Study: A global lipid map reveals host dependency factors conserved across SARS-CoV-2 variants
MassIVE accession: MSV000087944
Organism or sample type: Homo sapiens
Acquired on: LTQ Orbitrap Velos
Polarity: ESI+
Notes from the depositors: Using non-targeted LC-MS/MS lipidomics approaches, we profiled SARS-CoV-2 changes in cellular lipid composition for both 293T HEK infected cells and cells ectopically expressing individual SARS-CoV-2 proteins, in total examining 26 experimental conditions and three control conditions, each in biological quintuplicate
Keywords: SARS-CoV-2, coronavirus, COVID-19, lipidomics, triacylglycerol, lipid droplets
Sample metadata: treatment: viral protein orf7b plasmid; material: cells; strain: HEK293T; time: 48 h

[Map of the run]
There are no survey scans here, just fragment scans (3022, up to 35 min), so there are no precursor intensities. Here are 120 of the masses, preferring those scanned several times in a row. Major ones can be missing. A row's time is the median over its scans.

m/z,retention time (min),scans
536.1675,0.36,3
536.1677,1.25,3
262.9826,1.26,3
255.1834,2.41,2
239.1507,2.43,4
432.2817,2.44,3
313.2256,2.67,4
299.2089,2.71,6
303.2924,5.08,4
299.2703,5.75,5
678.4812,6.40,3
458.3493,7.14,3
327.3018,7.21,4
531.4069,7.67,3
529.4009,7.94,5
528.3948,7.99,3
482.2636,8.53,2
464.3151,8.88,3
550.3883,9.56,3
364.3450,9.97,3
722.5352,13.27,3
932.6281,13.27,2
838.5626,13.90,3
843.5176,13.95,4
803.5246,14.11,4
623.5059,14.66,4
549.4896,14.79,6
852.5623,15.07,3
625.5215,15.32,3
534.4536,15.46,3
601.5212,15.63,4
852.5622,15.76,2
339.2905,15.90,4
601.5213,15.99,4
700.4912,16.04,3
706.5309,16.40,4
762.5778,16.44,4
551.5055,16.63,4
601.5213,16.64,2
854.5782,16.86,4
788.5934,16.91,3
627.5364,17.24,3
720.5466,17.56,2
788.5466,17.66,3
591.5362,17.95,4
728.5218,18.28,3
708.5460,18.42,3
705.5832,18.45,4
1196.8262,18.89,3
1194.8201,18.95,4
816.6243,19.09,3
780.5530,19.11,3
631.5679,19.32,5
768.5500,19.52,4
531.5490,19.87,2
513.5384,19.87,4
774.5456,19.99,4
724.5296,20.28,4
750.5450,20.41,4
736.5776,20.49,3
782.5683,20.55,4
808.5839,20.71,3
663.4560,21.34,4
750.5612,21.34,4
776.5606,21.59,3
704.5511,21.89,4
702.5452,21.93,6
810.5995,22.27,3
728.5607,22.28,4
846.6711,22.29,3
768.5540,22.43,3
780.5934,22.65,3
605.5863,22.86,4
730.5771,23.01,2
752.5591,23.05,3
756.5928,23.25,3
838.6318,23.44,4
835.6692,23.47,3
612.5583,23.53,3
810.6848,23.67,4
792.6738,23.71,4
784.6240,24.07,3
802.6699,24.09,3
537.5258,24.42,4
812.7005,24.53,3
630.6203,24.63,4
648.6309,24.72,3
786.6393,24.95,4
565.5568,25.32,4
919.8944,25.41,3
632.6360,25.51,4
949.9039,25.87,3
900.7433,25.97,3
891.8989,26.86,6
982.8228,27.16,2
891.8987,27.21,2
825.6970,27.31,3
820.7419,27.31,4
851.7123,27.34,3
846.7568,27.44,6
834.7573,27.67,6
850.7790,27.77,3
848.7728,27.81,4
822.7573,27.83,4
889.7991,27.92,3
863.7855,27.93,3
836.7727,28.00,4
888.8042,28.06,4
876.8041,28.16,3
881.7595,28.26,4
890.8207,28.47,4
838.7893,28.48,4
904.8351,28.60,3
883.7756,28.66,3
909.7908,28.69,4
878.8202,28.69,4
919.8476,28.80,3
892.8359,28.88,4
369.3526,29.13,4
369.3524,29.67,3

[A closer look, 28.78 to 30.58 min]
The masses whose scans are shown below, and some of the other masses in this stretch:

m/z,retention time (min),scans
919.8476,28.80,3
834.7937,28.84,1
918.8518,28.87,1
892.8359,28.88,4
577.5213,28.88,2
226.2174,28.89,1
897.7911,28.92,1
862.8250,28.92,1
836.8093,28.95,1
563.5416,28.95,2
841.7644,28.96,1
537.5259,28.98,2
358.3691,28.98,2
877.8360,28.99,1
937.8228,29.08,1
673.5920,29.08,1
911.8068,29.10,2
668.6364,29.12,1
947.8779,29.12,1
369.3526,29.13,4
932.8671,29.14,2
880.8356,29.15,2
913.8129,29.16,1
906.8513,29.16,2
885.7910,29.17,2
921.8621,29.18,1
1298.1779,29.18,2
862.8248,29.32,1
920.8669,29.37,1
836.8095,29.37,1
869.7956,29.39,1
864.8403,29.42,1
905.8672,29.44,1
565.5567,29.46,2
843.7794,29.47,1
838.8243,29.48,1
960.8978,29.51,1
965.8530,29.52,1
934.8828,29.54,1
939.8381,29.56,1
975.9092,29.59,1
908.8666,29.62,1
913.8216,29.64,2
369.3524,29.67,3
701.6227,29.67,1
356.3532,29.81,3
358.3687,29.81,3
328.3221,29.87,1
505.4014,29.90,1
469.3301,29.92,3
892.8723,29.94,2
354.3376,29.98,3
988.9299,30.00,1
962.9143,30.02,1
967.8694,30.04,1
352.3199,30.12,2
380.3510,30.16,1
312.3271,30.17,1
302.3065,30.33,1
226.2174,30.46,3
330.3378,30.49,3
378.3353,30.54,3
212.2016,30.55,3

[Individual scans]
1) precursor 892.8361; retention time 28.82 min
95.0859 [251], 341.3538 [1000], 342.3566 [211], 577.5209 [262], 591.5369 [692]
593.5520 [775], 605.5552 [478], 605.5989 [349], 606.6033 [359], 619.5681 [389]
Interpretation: Lipid: TG 53:1 (C56H106O6, [M+NH4]+).
Fragment ions: 619.5681 = C40H75O4+; 593.5520 = C38H73O4+; 591.5369 = C38H71O4+; 577.5209 = C37H69O4+; 95.0859 = C7H11+

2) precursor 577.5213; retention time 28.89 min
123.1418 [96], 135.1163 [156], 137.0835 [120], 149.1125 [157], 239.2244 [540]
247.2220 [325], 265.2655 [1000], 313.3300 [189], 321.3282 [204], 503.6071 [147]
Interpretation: Composition C37H69O4+; not identified further. A better scan would help confirm this. Much of the strong signal is not assigned to this ion.

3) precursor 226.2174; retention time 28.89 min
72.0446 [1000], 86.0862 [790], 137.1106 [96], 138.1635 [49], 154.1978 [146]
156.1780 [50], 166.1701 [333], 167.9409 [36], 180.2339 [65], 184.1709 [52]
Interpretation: Best ion formula, uncertain: C14H28NO+.

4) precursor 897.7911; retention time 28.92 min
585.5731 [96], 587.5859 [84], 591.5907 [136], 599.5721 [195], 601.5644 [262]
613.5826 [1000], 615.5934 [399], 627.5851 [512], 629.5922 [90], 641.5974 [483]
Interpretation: Appears at about the same time as scan 1, and the two masses fit one molecule, C56H106O6, as [M+NH4]+ there and [M+Na]+ here. So this ion is probably C56H106NaO6+.

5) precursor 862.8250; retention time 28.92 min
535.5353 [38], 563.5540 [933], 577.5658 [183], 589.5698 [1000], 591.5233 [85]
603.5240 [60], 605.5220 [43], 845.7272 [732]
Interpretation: Best ion formula, uncertain: C55H108NO5+. A better scan would help confirm this. Much of the strong signal is not assigned to this ion.

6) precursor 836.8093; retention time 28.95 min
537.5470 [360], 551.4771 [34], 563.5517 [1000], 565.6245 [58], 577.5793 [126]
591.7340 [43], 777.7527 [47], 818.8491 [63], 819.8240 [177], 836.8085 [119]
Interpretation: Composition C53H106NO5+; not identified further. A better scan would help confirm this.

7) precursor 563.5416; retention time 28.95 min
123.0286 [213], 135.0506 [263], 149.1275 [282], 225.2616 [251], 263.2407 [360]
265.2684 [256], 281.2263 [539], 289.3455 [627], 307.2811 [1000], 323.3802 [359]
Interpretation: Best ion formula, uncertain: C37H71O3+. A better scan would help confirm this. Much of the strong signal is not assigned to this ion.

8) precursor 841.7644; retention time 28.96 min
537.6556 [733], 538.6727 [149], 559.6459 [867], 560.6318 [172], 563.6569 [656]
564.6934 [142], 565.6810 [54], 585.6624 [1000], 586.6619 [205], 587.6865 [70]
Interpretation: Best ion formula, uncertain: C53H102NaO5+. Another ion of the same compound would help confirm this.

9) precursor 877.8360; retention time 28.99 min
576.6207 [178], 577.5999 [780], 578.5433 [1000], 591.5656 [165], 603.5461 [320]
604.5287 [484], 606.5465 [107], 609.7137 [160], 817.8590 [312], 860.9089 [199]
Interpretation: Best ion formula, uncertain: C55H109N2O5+.

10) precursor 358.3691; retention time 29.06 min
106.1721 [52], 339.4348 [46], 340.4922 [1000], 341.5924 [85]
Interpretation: Composition C22H48NO2+; not identified further.

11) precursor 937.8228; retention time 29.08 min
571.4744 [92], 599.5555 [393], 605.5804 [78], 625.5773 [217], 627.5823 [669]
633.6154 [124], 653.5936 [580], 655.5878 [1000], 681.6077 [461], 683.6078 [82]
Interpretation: Best ion formula, uncertain: C61H109O6+. A better scan would help confirm this.

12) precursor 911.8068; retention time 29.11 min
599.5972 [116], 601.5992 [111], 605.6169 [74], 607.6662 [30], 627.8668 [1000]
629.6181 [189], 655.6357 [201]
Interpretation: Composition C57H108NaO6+; not identified further. A better scan would help confirm this. Much of the strong signal is not assigned to this ion.

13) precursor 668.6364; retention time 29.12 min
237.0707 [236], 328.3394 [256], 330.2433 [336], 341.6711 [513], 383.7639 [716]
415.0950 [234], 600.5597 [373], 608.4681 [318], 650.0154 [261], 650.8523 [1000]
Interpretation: Best ion formula, uncertain: C45H82NO2+. A better scan would help confirm this.

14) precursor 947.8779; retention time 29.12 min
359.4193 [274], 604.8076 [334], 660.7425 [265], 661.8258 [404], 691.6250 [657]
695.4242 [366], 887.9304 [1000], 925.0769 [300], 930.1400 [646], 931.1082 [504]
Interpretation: Best ion formula, uncertain: C59H115N2O6+. Another ion of the same compound would help confirm this.

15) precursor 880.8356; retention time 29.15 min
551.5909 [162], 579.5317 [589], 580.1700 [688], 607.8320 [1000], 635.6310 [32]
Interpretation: Composition C55H110NO6+; not identified further.

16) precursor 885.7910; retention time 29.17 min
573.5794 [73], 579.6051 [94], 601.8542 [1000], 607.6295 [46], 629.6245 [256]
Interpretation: Composition C55H106NaO6+; not identified further. A better scan would help confirm this. Much of the strong signal is not assigned to this ion.

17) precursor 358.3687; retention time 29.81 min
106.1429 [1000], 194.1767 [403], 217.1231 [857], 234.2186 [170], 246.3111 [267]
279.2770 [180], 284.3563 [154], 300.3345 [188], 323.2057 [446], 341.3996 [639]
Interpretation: Best ion formula, uncertain: C22H48NO2+.

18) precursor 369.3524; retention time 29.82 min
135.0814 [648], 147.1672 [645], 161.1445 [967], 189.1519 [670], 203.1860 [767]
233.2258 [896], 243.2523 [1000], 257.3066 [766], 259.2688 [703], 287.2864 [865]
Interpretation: Composition C27H45+; not identified further. A better scan would help confirm this. Much of the strong signal is not assigned to this ion.

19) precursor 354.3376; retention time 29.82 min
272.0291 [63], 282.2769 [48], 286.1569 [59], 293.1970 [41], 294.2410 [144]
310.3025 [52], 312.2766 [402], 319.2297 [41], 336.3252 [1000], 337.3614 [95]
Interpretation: Composition C22H44NO2+; not identified further. A better scan would help confirm this.

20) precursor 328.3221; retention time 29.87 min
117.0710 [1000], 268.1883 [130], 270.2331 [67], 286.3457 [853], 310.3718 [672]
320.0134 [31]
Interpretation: Best ion formula, uncertain: C20H42NO2+. Much of the strong signal is not assigned to this ion.

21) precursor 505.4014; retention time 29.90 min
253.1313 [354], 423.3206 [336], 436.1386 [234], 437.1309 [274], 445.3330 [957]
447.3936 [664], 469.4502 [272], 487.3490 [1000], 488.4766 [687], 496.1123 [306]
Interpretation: Best ion formula, uncertain: C30H53N2O4+. A better scan would help confirm this. Much of the strong signal is not assigned to this ion.

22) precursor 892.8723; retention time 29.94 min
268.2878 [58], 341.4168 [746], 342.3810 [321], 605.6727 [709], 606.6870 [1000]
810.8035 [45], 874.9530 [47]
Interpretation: Best ion formula, uncertain: C57H114NO5+. A better scan would help confirm this.

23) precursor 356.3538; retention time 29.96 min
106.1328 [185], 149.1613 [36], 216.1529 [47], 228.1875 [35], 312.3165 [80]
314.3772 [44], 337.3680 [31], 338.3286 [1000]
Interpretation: Composition C22H46NO2+; not identified further. A better scan would help confirm this. Much of the strong signal is not assigned to this ion.

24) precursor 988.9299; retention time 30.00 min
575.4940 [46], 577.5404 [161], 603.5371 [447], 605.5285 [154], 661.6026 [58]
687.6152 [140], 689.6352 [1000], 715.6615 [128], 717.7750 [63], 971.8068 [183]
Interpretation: Composition C63H122NO6+; not identified further. Class: Glycerolipids. A better scan would help confirm this.
Fragment ions: 715.6615 = C47H87O4+; 689.6352 = C44H83NO4+•; 603.5371 = C39H71O4+

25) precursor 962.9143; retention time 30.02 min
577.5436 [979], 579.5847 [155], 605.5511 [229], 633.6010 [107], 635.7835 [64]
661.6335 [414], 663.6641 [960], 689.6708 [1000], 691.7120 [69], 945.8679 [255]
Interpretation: Composition C61H120NO6+; not identified further. Class: Glycerolipids. A better scan would help confirm this.
Fragment ions: 605.5511 = C39H73O4+

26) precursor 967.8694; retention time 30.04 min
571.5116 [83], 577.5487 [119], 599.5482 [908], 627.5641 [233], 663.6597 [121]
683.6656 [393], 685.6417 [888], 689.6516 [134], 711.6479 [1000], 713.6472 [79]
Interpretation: Best ion formula, uncertain: C61H116NaO6+. Another ion of the same compound would help confirm this.

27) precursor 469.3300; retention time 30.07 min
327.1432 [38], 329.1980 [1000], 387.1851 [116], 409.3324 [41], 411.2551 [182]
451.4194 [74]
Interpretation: Best ion formula, uncertain: C28H46NaO4+. A better scan would help confirm this. Much of the strong signal is not assigned to this ion.

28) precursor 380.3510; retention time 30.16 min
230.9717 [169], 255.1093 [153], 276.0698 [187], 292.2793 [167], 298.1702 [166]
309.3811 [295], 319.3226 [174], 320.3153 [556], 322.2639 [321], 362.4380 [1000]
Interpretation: Best ion formula, uncertain: C22H47NNaO2+. Another ion of the same compound would help confirm this. Much of the strong signal is not assigned to this ion.

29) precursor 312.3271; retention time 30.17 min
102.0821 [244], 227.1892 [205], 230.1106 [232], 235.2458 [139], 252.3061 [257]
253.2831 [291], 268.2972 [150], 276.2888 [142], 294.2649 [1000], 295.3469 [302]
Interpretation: Best ion formula, uncertain: C20H42NO+. Much of the strong signal is not assigned to this ion.

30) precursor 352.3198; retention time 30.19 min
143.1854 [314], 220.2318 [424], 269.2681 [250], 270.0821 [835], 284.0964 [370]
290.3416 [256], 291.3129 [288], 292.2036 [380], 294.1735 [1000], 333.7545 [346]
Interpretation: Composition C20H43NNaO2+; not identified further. Another ion of the same compound would help confirm this. Much of the strong signal is not assigned to this ion.

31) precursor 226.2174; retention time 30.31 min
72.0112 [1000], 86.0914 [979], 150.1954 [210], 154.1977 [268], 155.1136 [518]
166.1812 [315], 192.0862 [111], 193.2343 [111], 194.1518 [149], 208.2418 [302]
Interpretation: Best ion formula, uncertain: C14H28NO+. A better scan would help confirm this. Much of the strong signal is not assigned to this ion.

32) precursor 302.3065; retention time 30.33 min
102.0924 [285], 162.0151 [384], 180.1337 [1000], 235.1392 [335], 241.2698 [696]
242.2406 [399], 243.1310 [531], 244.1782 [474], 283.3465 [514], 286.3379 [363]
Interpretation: Best ion formula, uncertain: C18H40NO2+. Much of the strong signal is not assigned to this ion.

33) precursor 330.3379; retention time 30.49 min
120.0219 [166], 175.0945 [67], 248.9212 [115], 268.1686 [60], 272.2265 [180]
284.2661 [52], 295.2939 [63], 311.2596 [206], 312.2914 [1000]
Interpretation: Best ion formula, uncertain: C20H44NO2+. Much of the strong signal is not assigned to this ion.

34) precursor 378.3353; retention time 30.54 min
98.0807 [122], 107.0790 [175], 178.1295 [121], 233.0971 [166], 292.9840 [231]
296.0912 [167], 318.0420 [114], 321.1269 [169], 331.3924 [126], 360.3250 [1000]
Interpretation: Composition C22H45NNaO2+; not identified further. Another ion of the same compound would help confirm this. Much of the strong signal is not assigned to this ion.

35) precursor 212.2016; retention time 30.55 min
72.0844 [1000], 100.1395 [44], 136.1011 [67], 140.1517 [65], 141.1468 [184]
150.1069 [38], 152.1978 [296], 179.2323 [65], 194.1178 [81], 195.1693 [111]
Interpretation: Best ion formula, uncertain: C13H26NO+. Much of the strong signal is not assigned to this ion.

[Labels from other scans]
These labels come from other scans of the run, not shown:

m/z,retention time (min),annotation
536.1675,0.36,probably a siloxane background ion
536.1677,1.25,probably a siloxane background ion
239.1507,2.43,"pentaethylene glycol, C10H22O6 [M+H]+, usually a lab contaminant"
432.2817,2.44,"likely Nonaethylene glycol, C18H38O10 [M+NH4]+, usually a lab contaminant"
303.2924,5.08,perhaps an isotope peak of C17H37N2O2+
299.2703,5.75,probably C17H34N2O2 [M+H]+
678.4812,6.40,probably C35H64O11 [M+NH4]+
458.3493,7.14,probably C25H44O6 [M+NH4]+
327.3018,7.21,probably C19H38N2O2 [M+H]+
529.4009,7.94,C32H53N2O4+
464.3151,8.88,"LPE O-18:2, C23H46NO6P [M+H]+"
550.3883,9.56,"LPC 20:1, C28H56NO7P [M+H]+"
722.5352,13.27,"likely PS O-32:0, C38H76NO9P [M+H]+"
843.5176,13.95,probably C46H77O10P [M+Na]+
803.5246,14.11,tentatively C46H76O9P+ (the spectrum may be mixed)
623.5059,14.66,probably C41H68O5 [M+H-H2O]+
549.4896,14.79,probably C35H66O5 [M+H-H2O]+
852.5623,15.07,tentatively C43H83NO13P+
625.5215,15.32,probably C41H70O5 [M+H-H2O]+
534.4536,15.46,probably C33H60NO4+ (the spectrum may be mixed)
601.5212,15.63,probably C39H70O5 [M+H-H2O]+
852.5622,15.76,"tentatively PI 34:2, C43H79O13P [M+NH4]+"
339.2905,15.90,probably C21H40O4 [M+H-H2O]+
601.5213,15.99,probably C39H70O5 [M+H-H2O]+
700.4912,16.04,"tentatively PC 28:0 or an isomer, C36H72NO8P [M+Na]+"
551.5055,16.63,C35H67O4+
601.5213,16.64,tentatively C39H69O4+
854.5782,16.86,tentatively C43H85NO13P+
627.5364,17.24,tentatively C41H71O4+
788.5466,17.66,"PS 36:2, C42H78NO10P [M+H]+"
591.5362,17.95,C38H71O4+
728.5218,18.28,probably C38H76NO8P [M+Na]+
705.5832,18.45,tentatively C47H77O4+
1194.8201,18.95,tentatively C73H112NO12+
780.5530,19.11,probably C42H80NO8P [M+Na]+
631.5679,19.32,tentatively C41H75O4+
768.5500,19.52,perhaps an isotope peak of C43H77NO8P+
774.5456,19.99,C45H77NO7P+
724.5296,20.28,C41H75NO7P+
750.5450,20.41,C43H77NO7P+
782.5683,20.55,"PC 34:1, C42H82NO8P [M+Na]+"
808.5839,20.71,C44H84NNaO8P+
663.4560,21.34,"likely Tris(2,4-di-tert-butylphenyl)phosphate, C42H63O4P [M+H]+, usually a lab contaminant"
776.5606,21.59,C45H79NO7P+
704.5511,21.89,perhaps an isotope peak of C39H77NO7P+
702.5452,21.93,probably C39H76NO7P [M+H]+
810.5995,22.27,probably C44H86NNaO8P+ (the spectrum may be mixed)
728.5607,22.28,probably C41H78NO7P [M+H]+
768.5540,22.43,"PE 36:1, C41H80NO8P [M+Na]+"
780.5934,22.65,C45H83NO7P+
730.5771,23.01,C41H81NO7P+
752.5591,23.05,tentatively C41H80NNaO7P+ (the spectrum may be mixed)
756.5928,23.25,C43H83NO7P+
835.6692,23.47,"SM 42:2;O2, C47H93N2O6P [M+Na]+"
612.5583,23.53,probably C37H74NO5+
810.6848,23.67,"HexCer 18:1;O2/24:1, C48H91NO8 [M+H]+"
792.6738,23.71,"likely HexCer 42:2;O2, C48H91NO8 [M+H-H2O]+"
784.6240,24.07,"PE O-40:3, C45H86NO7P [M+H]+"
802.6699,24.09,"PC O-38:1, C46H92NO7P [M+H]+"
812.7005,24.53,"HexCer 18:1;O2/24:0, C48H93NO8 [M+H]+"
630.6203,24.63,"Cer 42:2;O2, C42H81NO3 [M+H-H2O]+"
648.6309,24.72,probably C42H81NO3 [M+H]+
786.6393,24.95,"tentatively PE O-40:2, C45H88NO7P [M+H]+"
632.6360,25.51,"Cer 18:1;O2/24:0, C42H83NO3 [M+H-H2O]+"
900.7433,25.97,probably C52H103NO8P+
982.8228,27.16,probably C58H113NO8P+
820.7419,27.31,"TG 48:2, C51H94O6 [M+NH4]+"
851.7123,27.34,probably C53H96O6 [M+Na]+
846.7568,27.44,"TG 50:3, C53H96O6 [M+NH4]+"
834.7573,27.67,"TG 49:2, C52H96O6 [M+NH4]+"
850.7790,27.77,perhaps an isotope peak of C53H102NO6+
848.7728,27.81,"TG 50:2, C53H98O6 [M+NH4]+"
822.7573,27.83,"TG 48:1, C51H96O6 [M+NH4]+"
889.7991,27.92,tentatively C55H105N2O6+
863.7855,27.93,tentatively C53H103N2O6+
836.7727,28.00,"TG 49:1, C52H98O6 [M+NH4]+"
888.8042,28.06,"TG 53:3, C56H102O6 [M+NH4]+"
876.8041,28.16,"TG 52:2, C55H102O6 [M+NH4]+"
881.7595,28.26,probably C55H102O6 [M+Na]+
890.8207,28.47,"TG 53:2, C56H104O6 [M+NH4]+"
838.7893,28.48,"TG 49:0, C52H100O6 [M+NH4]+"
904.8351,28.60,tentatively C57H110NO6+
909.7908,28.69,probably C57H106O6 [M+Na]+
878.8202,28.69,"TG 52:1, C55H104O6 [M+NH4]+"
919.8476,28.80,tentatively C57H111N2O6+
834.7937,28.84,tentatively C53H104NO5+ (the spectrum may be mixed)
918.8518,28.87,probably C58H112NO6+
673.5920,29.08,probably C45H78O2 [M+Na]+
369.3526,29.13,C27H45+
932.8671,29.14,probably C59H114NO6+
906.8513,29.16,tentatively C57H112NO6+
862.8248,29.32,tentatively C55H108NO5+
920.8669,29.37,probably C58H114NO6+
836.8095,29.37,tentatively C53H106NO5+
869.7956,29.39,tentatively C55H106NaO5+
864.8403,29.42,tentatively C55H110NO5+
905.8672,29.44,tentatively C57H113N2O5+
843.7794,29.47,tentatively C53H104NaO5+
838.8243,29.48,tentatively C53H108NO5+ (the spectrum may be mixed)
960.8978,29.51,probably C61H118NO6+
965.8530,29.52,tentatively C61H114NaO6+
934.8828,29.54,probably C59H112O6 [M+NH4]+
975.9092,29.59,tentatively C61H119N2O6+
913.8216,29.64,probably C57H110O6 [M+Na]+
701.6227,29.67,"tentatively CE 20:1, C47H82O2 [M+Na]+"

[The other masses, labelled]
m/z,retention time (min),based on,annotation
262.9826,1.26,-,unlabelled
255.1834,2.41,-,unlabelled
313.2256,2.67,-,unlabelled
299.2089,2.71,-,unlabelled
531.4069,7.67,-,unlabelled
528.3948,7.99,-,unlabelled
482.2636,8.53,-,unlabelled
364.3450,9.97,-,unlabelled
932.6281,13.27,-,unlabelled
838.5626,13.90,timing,probably [M+NH4]+ of the molecule that gives 843.5176 (C46H77O10P)
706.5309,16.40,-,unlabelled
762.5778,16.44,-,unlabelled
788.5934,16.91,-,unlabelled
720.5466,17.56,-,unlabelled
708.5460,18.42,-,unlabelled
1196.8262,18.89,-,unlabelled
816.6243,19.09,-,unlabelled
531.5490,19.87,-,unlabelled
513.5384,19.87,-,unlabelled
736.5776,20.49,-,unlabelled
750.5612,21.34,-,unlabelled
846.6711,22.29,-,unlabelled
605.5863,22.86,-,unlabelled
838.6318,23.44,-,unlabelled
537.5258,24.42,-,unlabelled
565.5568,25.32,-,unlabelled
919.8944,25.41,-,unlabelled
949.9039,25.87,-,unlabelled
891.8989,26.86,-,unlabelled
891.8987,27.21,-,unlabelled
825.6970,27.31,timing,probably [M+Na]+ of the molecule that gives 820.7419 (TG 48:2)
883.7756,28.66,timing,probably [M+Na]+ of the molecule that gives 878.8202 (TG 52:1)
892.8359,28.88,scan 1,"TG 53:1, C56H106O6 [M+NH4]+"
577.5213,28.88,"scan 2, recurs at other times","probably C37H69O4+ (the spectrum may be mixed) (perhaps background, or a peak's tail)"
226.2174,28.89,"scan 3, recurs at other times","tentatively C14H28NO+ (perhaps background, or a peak's tail)"
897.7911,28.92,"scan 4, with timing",probably [M+Na]+ of the molecule that gives 892.8359 (TG 53:1)
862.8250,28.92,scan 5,tentatively C55H108NO5+ (the spectrum may be mixed)
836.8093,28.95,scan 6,probably C53H106NO5+
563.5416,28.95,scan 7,tentatively C37H71O3+ (the spectrum may be mixed)
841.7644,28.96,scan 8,tentatively C53H102NaO5+
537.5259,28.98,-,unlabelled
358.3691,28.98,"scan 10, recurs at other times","probably C22H48NO2+ (perhaps background, or a peak's tail)"
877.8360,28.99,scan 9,tentatively C55H109N2O5+
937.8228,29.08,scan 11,tentatively C61H109O6+
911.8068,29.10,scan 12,probably C57H108NaO6+ (the spectrum may be mixed)
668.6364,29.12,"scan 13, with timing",probably [M+NH4]+ of the molecule that gives 673.5920 (C45H78O2)
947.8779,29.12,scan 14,tentatively C59H115N2O6+
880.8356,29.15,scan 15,probably C55H110NO6+
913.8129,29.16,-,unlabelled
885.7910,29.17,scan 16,probably C55H106NaO6+ (the spectrum may be mixed)
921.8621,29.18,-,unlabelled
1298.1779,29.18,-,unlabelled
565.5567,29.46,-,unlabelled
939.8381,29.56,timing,probably [M+Na]+ of the molecule that gives 934.8828 (C59H112O6)
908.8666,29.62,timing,probably [M+NH4]+ of the molecule that gives 913.8216 (C57H110O6)
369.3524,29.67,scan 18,probably C27H45+ (the spectrum may be mixed)
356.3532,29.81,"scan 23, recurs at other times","probably C22H46NO2+ (the spectrum may be mixed) (perhaps background, or a peak's tail)"
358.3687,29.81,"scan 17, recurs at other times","tentatively C22H48NO2+ (perhaps background, or a peak's tail)"
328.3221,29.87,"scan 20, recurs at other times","tentatively C20H42NO2+ (the spectrum may be mixed) (perhaps background, or a peak's tail)"
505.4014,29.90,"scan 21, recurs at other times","tentatively C30H53N2O4+ (the spectrum may be mixed) (perhaps background, or a peak's tail)"
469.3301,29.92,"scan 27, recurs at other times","tentatively C28H46NaO4+ (the spectrum may be mixed) (perhaps background, or a peak's tail)"
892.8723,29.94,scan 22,tentatively C57H114NO5+
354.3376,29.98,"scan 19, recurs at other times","probably C22H44NO2+ (perhaps background, or a peak's tail)"
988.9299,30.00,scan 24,probably C63H122NO6+
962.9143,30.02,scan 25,probably C61H120NO6+
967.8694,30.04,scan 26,tentatively C61H116NaO6+
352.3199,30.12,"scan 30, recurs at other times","probably C20H43NNaO2+ (the spectrum may be mixed) (perhaps background, or a peak's tail)"
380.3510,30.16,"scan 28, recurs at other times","tentatively C22H47NNaO2+ (the spectrum may be mixed) (perhaps background, or a peak's tail)"
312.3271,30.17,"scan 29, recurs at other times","tentatively C20H42NO+ (the spectrum may be mixed) (perhaps background, or a peak's tail)"
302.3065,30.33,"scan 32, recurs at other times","tentatively C18H40NO2+ (the spectrum may be mixed) (perhaps background, or a peak's tail)"
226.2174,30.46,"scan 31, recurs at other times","tentatively C14H28NO+ (the spectrum may be mixed) (perhaps background, or a peak's tail)"
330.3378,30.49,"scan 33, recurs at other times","tentatively C20H44NO2+ (the spectrum may be mixed) (perhaps background, or a peak's tail)"
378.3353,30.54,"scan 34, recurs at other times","probably C22H45NNaO2+ (the spectrum may be mixed) (perhaps background, or a peak's tail)"
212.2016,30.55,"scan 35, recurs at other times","tentatively C13H26NO+ (the spectrum may be mixed) (perhaps background, or a peak's tail)"

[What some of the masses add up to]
- At 13.95 min, 2 masses probably come from one molecule, C46H77O10P: 843.5176 [M+Na]+ and 838.5626 [M+NH4]+.
- At 27.31 min, 2 masses probably come from one molecule, TG 48:2 (C51H94O6): 820.7419 [M+NH4]+ and 825.6970 [M+Na]+.
- At 28.69 min, 2 masses probably come from one molecule, TG 52:1 (C55H104O6): 878.8202 [M+NH4]+ and 883.7756 [M+Na]+.
- At 28.88 min, 2 masses probably come from one molecule, TG 53:1 (C56H106O6): 892.8359 [M+NH4]+ and 897.7911 [M+Na]+.
- At 29.08 min, 2 masses probably come from one molecule, C45H78O2: 673.5920 [M+Na]+ and 668.6364 [M+NH4]+.
- At 29.54 min, 2 masses probably come from one molecule, C59H112O6: 934.8828 [M+NH4]+ and 939.8381 [M+Na]+.
- At 29.64 min, 2 masses probably come from one molecule, C57H110O6: 913.8216 [M+Na]+ and 908.8666 [M+NH4]+.